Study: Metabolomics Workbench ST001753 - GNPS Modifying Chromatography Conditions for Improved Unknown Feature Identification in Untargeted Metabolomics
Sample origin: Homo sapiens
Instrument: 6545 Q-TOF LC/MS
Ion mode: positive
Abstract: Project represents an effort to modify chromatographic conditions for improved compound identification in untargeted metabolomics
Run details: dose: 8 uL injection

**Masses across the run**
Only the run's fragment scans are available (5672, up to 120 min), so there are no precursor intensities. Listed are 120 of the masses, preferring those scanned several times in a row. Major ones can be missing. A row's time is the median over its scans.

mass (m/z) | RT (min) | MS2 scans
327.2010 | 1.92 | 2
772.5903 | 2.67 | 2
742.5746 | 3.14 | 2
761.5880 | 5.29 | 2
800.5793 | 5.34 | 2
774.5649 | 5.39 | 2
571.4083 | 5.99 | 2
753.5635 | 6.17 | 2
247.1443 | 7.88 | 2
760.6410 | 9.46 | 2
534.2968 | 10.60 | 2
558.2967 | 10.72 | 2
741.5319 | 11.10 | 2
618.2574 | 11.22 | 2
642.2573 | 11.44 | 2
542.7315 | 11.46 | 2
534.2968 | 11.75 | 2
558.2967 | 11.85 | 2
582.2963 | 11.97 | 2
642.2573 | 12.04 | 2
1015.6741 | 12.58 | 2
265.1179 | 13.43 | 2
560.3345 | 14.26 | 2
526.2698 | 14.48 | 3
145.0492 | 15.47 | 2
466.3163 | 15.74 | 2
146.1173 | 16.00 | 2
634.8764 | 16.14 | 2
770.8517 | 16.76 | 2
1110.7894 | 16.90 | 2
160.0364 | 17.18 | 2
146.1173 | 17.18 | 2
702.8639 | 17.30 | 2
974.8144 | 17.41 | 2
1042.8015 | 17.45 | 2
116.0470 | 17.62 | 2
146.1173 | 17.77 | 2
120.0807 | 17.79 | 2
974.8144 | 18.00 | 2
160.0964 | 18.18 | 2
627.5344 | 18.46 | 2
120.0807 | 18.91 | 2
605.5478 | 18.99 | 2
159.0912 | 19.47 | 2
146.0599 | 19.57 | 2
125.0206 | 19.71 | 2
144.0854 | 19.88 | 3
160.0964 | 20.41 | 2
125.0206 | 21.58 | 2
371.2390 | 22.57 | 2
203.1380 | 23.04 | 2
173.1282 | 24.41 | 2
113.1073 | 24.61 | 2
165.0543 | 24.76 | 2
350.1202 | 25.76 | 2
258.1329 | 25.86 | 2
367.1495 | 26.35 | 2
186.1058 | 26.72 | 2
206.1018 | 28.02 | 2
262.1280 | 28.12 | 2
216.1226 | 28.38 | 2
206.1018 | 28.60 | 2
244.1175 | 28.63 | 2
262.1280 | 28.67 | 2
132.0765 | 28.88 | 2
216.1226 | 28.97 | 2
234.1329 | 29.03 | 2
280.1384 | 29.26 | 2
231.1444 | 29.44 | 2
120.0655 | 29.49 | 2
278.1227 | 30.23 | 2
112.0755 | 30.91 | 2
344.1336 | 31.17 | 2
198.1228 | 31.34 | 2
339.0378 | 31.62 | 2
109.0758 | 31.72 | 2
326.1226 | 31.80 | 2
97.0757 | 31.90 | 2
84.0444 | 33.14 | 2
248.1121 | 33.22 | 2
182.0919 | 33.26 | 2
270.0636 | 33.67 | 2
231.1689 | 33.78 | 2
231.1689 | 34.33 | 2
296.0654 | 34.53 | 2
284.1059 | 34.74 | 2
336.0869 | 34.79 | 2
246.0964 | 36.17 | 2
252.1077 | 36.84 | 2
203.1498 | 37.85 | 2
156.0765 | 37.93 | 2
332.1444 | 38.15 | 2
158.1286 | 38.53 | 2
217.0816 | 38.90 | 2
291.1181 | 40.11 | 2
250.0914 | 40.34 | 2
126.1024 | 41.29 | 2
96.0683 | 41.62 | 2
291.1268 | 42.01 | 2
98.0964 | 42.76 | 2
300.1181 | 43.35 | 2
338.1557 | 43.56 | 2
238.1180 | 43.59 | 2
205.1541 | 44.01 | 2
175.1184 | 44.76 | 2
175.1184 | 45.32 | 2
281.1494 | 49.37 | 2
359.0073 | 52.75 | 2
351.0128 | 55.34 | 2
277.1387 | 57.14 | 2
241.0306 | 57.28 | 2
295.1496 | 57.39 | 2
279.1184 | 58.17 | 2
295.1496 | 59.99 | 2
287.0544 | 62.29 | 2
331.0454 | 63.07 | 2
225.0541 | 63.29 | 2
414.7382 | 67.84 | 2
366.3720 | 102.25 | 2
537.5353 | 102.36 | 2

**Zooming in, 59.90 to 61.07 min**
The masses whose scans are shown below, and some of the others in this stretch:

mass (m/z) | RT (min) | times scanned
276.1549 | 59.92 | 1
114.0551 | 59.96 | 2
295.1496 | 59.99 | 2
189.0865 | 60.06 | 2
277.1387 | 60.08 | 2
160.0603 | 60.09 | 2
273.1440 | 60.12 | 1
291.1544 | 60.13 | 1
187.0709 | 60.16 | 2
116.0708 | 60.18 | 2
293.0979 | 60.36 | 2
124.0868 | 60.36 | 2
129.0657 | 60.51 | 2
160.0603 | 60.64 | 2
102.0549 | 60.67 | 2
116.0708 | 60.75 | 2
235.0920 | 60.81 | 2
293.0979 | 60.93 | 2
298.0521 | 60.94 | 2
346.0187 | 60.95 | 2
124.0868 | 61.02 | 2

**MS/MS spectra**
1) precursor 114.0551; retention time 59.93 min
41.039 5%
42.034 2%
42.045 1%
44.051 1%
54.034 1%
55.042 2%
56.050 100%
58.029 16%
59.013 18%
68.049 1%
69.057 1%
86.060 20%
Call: The ion is C5H8NO2+. Possibly formed in the source.
Peaks:
  41.039 C3H5+ loss of C2H3NO2
  56.050 C3H6N+ loss of C2H2O2
  58.029 C2H4NO+ loss of C3H4O
  59.013 C2H3O2+ loss of C3H5N
  86.060 C4H8NO+ loss of CO

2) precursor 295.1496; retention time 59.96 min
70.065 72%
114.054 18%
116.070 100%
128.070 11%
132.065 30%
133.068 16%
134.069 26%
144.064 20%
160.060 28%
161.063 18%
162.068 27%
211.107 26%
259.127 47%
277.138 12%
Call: Likely formula C11H22N2O7 ([M+H]+, ion C11H23N2O7+).
Peaks:
  70.065 C4H8N+
  114.054 C5H8NO2+
  116.070 C5H10NO2+
  128.070 C6H10NO2+
  132.065 C5H10NO3+
  144.064 C6H10NO3+
  160.060 C6H10NO4+
  162.068 C10H10O2+•
  211.107 C10H15N2O3+
  259.127 C11H19N2O5+ loss of 2 H2O
  277.138 C11H21N2O6+ loss of H2O

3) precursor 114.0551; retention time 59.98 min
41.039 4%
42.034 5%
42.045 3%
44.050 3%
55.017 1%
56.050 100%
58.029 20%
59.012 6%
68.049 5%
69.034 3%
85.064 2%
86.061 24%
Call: The ion is C5H8NO2+. Possibly formed in the source.
Peaks:
  41.039 C3H5+ loss of C2H3NO2
  42.034 C2H4N+ loss of C3H4O2
  56.050 C3H6N+ loss of C2H2O2
  58.029 C2H4NO+ loss of C3H4O
  59.012 C2H3O2+ loss of C3H5N
  68.049 C4H6N+ loss of CH2O2
  86.061 C4H8NO+ loss of CO

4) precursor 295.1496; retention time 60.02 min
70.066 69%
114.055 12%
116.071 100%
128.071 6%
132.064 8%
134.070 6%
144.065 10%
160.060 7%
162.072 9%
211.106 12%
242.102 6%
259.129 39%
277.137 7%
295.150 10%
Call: Likely formula C11H22N2O7 ([M+H]+, ion C11H23N2O7+).
Possible structures for C11H22N2O7 [M+H]+ (probability):
  NCCCC(NCC(=O)C(O)C(O)C(O)CO)C(=O)O 15%
  NC(CCCNCC(=O)C(O)C(O)C(O)CO)C(=O)O (in silico) 12%
  NC(CCCNCC1(O)OCC(O)C(O)C1O)C(=O)O 4%
  not listed 69%
Peaks:
  70.066 C4H8N+
  114.055 C5H8NO2+
  116.071 C5H10NO2+
  128.071 C6H10NO2+
  144.065 C6H10NO3+
  160.060 C6H10NO4+
  242.102 C11H16NO5+ loss of 2 H2O + NH3
  259.129 C11H19N2O5+ loss of 2 H2O
  295.150 C11H23N2O7+ precursor

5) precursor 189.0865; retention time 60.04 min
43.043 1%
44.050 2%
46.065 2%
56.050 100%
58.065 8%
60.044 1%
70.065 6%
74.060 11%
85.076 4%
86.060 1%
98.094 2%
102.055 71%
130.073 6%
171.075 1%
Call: Likely formula C7H12N2O4 ([M+H]+, ion C7H13N2O4+).
Possible structures for C7H12N2O4 [M+H]+ (probability):
  2-[3-(carboxymethyl)imidazolidin-1-yl]acetic acid, O=C(O)CN1CCN(CC(=O)O)C1 14%
  not listed 86%
Peaks:
  56.050 C3H6N+
  58.065 C3H8N+
  70.065 C4H8N+
  74.060 C3H8NO+
  102.055 C4H8NO2+ loss of C3H5NO2

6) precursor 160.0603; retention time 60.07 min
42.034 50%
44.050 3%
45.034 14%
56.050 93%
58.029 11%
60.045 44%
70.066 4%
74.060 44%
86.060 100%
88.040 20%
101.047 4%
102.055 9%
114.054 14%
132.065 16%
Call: The ion is C6H10NO4+.
Peaks:
  42.034 C2H4N+
  45.034 C2H5O+
  56.050 C3H6N+
  58.029 C2H4NO+
  60.045 C2H6NO+
  74.060 C3H8NO+ loss of C3H2O3
  86.060 C4H8NO+ loss of C2H2O3
  88.040 C3H6NO2+ loss of C3H4O2
  102.055 C4H8NO2+ loss of C2H2O2
  114.054 C5H8NO2+ loss of CH2O2
  132.065 C5H10NO3+ loss of CO

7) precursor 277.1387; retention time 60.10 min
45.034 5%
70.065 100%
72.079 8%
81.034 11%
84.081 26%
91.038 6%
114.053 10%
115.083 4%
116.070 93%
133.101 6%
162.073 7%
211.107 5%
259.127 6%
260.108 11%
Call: The ion is C11H21N2O6+. Class: Carboxylic acids and derivatives.
Possible structures for C11H22N2O7 [M+H-H2O]+ (probability):
  NC(CCCNCC(=O)C(O)C(O)C(O)CO)C(=O)O (in silico) 13%
  NC(CCCNCC1(O)OCC(O)C(O)C1O)C(=O)O 9%
  NC(CCCNCC1(O)OC(CO)C(O)C1O)C(=O)O (in silico) 4%
  NCCCC(NCC(=O)C(O)C(O)C(O)CO)C(=O)O 4%
  not listed 70%
Peaks:
  45.034 C2H5O+
  70.065 C4H8N+
  81.034 C5H5O+
  84.081 C5H10N+
  116.070 C5H10NO2+
  133.101 C10H13+
  211.107 C10H15N2O3+

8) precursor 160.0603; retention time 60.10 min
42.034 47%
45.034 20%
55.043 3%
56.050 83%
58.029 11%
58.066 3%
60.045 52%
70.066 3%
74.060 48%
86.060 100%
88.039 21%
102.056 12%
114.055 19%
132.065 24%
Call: The ion is C6H10NO4+.
Peaks:
  42.034 C2H4N+
  56.050 C3H6N+
  58.029 C2H4NO+
  60.045 C2H6NO+
  74.060 C3H8NO+ loss of C3H2O3
  86.060 C4H8NO+ loss of C2H2O3
  88.039 C3H6NO2+ loss of C3H4O2
  102.056 C4H8NO2+ loss of C2H2O2
  114.055 C5H8NO2+ loss of CH2O2
  132.065 C5H10NO3+ loss of CO

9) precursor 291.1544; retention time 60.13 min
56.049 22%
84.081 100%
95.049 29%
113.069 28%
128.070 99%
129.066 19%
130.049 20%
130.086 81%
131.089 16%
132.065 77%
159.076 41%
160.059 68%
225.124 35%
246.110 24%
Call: The ion is C12H23N2O6+.
Peaks:
  56.049 C3H6N+
  84.081 C5H10N+
  95.049 C6H7O+
  128.070 C6H10NO2+
  129.066 C5H9N2O2+
  130.049 C5H8NO3+
  130.086 C6H12NO2+
  132.065 C5H10NO3+
  159.076 C6H11N2O3+
  225.124 C11H17N2O3+

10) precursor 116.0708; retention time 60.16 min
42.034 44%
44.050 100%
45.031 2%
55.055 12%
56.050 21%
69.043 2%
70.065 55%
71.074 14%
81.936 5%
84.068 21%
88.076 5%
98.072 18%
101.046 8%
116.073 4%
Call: The ion is C5H10NO2+.
Peaks:
  42.034 C2H4N+ loss of C3H6O2
  44.050 C2H6N+ loss of C3H4O2
  55.055 C4H7+ loss of CH3NO2
  56.050 C3H6N+ loss of C2H4O2
  70.065 C4H8N+ loss of CH2O2
  88.076 C4H10NO+ loss of CO

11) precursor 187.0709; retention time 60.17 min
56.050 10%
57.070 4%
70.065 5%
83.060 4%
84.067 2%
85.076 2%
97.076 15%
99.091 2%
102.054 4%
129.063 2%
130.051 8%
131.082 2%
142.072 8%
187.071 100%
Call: The ion is C7H11N2O4+. Class: Carboxylic acids and derivatives.
Peaks:
  56.050 C3H6N+
  57.070 C4H9+
  70.065 C4H8N+
  83.060 C4H7N2+
  85.076 C4H9N2+
  97.076 C5H9N2+ loss of C2H2O4
  99.091 C5H11N2+ loss of C2O4
  102.054 C4H8NO2+ loss of C3H3NO2
  130.051 C5H8NO3+ loss of C2H3NO
  131.082 C5H11N2O2+ loss of C2O2
  187.071 C7H11N2O4+ precursor

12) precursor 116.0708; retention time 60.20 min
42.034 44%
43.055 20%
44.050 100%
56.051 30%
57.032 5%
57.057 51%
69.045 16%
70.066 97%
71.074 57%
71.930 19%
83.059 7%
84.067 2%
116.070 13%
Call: The ion is C5H10NO2+.
Peaks:
  42.034 C2H4N+ loss of C3H6O2
  44.050 C2H6N+ loss of C3H4O2
  70.066 C4H8N+ loss of CH2O2
  116.070 C5H10NO2+ precursor

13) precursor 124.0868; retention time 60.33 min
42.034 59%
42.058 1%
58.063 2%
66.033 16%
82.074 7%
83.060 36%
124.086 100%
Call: The ion is C6H10N3+.
Peaks:
  42.034 C2H4N+ loss of C4H6N2
  66.033 C4H4N+ loss of C2H6N2
  83.060 C4H7N2+ loss of C2H3N
  124.086 C6H10N3+ precursor

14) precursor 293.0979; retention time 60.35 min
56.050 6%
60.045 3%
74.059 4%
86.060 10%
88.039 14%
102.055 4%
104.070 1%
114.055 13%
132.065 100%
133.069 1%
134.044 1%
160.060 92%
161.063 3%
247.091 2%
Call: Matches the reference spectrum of EDTA. Formula C10H16N2O8, ion [M+H]+, structure OC(=O)CN(CCN(CC(=O)O)CC(=O)O)CC(=O)O.
Peaks:
  56.050 C3H6N+
  60.045 C2H6NO+
  74.059 C3H8NO+
  86.060 C4H8NO+
  88.039 C3H6NO2+
  102.055 C4H8NO2+
  104.070 C4H10NO2+
  114.055 C5H8NO2+
  132.065 C5H10NO3+
  134.044 C4H8NO4+ (piece *N(CC(=O)O)CC(=O)O)
  160.060 C6H10NO4+ (piece *CCN(CC(=O)O)CC(=O)O)
  247.091 C9H15N2O6+ loss of CH2O2

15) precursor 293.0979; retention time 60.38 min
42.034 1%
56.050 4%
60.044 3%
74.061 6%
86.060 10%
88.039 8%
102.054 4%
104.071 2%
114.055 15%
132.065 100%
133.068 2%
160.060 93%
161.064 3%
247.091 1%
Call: Putatively EDTA (C10H16N2O8, [M+H]+): O=C(O)CN(CCN(CC(=O)O)CC(=O)O)CC(=O)O.
Peaks:
  56.050 C3H6N+
  60.044 C2H6NO+
  74.061 C3H8NO+
  86.060 C4H8NO+
  88.039 C3H6NO2+
  102.054 C4H8NO2+
  104.071 C4H10NO2+
  114.055 C5H8NO2+
  132.065 C5H10NO3+
  160.060 C6H10NO4+ (piece *CCN(CC(=O)O)CC(=O)O)
  247.091 C9H15N2O6+ loss of CH2O2

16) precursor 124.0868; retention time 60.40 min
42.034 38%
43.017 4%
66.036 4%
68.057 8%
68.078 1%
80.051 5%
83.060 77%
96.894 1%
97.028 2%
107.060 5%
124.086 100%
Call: The ion is C6H10N3+.
Peaks:
  42.034 C2H4N+ loss of C4H6N2
  83.060 C4H7N2+ loss of C2H3N
  107.060 C6H7N2+ loss of NH3
  124.086 C6H10N3+ precursor

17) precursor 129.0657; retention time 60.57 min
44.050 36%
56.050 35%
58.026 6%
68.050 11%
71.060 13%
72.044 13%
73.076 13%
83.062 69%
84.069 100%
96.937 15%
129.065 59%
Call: Likely formula C5H8N2O2 ([M+H]+, ion C5H9N2O2+).
Possible structures for C5H8N2O2 [M+H]+ (probability):
  2-(4,5-dihydroimidazol-1-yl)acetic acid, O=C(O)CN1C=NCC1 (in silico) 13%
  1,2,3,6-tetrahydropyrazine-5-carboxylic acid, O=C(O)C1=NCCNC1 5%
  3-methyl-4,5-dihydroimidazole-4-carboxylic acid, CN1C=NCC1C(=O)O 4%
  1-methyl-4,5-dihydroimidazole-4-carboxylic acid, CN1C=NC(C(=O)O)C1 4%
  not listed 74%
Peaks:
  44.050 C2H6N+ loss of C3H3NO2
  56.050 C3H6N+ loss of C2H3NO2
  68.050 C4H6N+ loss of CH3NO2
  71.060 C3H7N2+ loss of C2H2O2
  72.044 C3H6NO+ loss of C2H3NO
  73.076 C3H9N2+ loss of C2O2
  129.065 C5H9N2O2+ precursor

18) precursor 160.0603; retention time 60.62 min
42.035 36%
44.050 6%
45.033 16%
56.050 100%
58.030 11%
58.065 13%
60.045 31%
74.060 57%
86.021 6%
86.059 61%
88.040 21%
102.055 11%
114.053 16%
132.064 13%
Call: The ion is C6H10NO4+. Class: Carboxylic acids and derivatives.
Peaks:
  42.035 C2H4N+
  44.050 C2H6N+
  45.033 C2H5O+
  56.050 C3H6N+
  58.065 C3H8N+
  60.045 C2H6NO+
  74.060 C3H8NO+ loss of C3H2O3
  86.059 C4H8NO+ loss of C2H2O3
  88.040 C3H6NO2+ loss of C3H4O2
  102.055 C4H8NO2+ loss of C2H2O2

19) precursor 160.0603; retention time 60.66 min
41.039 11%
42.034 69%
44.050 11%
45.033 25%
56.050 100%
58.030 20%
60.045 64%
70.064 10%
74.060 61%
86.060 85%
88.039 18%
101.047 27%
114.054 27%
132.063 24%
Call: Likely formula C6H9NO4 ([M+H]+, ion C6H10NO4+). Class: Carboxylic acids and derivatives.
Possible structures (probability):
  2-(2-oxomorpholin-4-yl)acetic acid, O=C(O)CN1CCOC(=O)C1 as [M+H]+ 24%
  N-(2-hydroxyethyl)iminodiacetic acid, O=C(O)CN(CCO)CC(=O)O as [M+H-H2O]+ 23%
  4-(2-hydroxyethyl)morpholine-2,5-dione, O=C1CN(CCO)C(=O)CO1 as [M+H]+ 7%
  not listed 46%
Peaks:
  41.039 C3H5+
  42.034 C2H4N+
  44.050 C2H6N+
  45.033 C2H5O+
  56.050 C3H6N+
  60.045 C2H6NO+
  70.064 C4H8N+ loss of C2H2O4
  74.060 C3H8NO+ loss of C3H2O3
  86.060 C4H8NO+ loss of C2H2O3
  88.039 C3H6NO2+ loss of C3H4O2

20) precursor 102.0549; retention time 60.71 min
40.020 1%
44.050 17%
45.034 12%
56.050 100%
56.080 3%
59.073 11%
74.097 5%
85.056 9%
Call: Likely formula C4H7NO2 ([M+H]+, ion C4H8NO2+).
Peaks:
  44.050 C2H6N+ loss of C2H2O2
  45.034 C2H5O+ loss of C2H3NO
  56.050 C3H6N+ loss of CH2O2

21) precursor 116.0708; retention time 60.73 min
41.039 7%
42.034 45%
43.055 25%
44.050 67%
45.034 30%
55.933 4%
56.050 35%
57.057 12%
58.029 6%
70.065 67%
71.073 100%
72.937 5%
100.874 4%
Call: The ion is C5H10NO2+.
Peaks:
  41.039 C3H5+ loss of C2H5NO2
  42.034 C2H4N+ loss of C3H6O2
  43.055 C3H7+ loss of C2H3NO2
  44.050 C2H6N+ loss of C3H4O2
  45.034 C2H5O+ loss of C3H5NO
  56.050 C3H6N+ loss of C2H4O2
  58.029 C2H4NO+ loss of C3H6O
  70.065 C4H8N+ loss of CH2O2

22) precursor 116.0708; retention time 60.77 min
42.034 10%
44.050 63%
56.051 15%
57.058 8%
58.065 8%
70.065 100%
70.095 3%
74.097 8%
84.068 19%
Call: The ion is C5H10NO2+.
Peaks:
  42.034 C2H4N+ loss of C3H6O2
  44.050 C2H6N+ loss of C3H4O2
  58.065 C3H8N+ loss of C2H2O2
  70.065 C4H8N+ loss of CH2O2

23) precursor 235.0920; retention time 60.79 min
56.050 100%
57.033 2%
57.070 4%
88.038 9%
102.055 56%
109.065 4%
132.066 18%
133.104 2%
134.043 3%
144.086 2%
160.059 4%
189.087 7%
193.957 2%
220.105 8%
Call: Likely formula C8H14N2O6 ([M+H]+, ion C8H15N2O6+).
Possible structures for C8H14N2O6 [M+H]+ (probability):
  Ethylenediaminetriacetic acid, O=C(O)CNCCN(CC(=O)O)CC(=O)O 53%
  not listed 47%
Peaks:
  56.050 C3H6N+
  57.070 C4H9+
  102.055 C4H8NO2+
  132.066 C5H10NO3+
  189.087 C7H13N2O4+ loss of CH2O2

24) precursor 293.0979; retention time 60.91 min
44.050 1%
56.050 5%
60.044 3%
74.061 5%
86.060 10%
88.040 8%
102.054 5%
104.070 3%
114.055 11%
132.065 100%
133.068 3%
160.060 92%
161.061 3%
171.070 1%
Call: Level 2: EDTA | C10H16N2O8 | [M+H]+ | O=C(O)CN(CCN(CC(=O)O)CC(=O)O)CC(=O)O.
Peaks:
  56.050 C3H6N+
  60.044 C2H6NO+
  74.061 C3H8NO+
  86.060 C4H8NO+
  88.040 C3H6NO2+
  102.054 C4H8NO2+
  104.070 C4H10NO2+
  114.055 C5H8NO2+
  132.065 C5H10NO3+
  160.060 C6H10NO4+ (piece *CCN(CC(=O)O)CC(=O)O)

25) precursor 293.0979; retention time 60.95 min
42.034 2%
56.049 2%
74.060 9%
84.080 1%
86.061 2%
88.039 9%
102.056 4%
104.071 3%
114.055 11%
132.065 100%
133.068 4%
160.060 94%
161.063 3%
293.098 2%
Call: [M+H]+, C10H16N2O8, O=C(O)CN(CCN(CC(=O)O)CC(=O)O)CC(=O)O, EDTA [level 2].
Peaks:
  56.049 C3H6N+
  74.060 C3H8NO+
  86.061 C4H8NO+
  88.039 C3H6NO2+
  102.056 C4H8NO2+
  104.071 C4H10NO2+
  114.055 C5H8NO2+
  132.065 C5H10NO3+
  160.060 C6H10NO4+ (piece *CCN(CC(=O)O)CC(=O)O)
  293.098 C10H17N2O8+ precursor

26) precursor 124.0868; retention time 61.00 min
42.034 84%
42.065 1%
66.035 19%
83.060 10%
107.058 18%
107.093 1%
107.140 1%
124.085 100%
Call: Likely formula C6H9N3 ([M+H]+, ion C6H10N3+).
Possible structures for C6H9N3 [M+H]+ (probability):
  2,4,6-trimethyl-1,3,5-triazine, Cc1nc(C)nc(C)n1 11%
  Cyanomethine, Cc1cc(N)nc(C)n1 9%
  2,5-dimethylpyrimidin-4-amine, Cc1ncc(C)c(N)n1 3%
  not listed 77%
Peaks:
  42.034 C2H4N+ loss of C4H6N2
  83.060 C4H7N2+ loss of C2H3N
  124.085 C6H10N3+ precursor

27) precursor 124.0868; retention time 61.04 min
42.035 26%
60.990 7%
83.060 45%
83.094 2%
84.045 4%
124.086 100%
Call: The ion is C6H10N3+.
Peaks:
  42.035 C2H4N+ loss of C4H6N2
  83.060 C4H7N2+ loss of C2H3N
  124.086 C6H10N3+ precursor

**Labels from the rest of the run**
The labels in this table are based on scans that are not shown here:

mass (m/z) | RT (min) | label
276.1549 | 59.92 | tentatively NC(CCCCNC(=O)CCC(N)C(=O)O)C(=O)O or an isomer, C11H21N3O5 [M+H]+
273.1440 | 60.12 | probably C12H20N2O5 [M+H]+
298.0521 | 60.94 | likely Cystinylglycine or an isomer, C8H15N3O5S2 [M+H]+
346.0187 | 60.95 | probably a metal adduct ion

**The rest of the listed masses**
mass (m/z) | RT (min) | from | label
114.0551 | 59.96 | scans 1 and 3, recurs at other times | C5H8NO2+ (perhaps background, or a peak's tail)
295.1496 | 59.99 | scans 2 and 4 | probably C11H22N2O7 [M+H]+
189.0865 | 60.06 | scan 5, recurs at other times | probably C7H12N2O4 [M+H]+ (perhaps background, or a peak's tail)
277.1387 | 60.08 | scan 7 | C11H21N2O6+
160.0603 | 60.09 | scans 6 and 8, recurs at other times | C6H10NO4+ (perhaps background, or a peak's tail)
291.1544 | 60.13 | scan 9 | C12H23N2O6+
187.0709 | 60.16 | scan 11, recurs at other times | C7H11N2O4+ (perhaps background, or a peak's tail)
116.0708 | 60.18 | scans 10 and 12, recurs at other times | C5H10NO2+ (perhaps background, or a peak's tail)
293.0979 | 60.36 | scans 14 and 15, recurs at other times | putatively EDTA, C10H16N2O8 [M+H]+, usually a lab contaminant (perhaps background, or a peak's tail)
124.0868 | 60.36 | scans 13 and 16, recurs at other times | C6H10N3+ (perhaps background, or a peak's tail)
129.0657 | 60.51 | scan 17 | probably C5H8N2O2 [M+H]+
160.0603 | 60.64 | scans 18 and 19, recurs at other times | probably C6H9NO4 [M+H]+ (perhaps background, or a peak's tail)
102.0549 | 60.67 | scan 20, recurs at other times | probably C4H7NO2 [M+H]+ (perhaps background, or a peak's tail)
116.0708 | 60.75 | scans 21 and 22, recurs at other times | C5H10NO2+ (perhaps background, or a peak's tail)
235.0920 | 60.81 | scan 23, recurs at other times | probably C8H14N2O6 [M+H]+ (perhaps background, or a peak's tail)
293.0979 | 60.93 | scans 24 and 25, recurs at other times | putatively EDTA, C10H16N2O8 [M+H]+, usually a lab contaminant (perhaps background, or a peak's tail)
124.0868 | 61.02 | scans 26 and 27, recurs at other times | probably C6H9N3 [M+H]+ (perhaps background, or a peak's tail)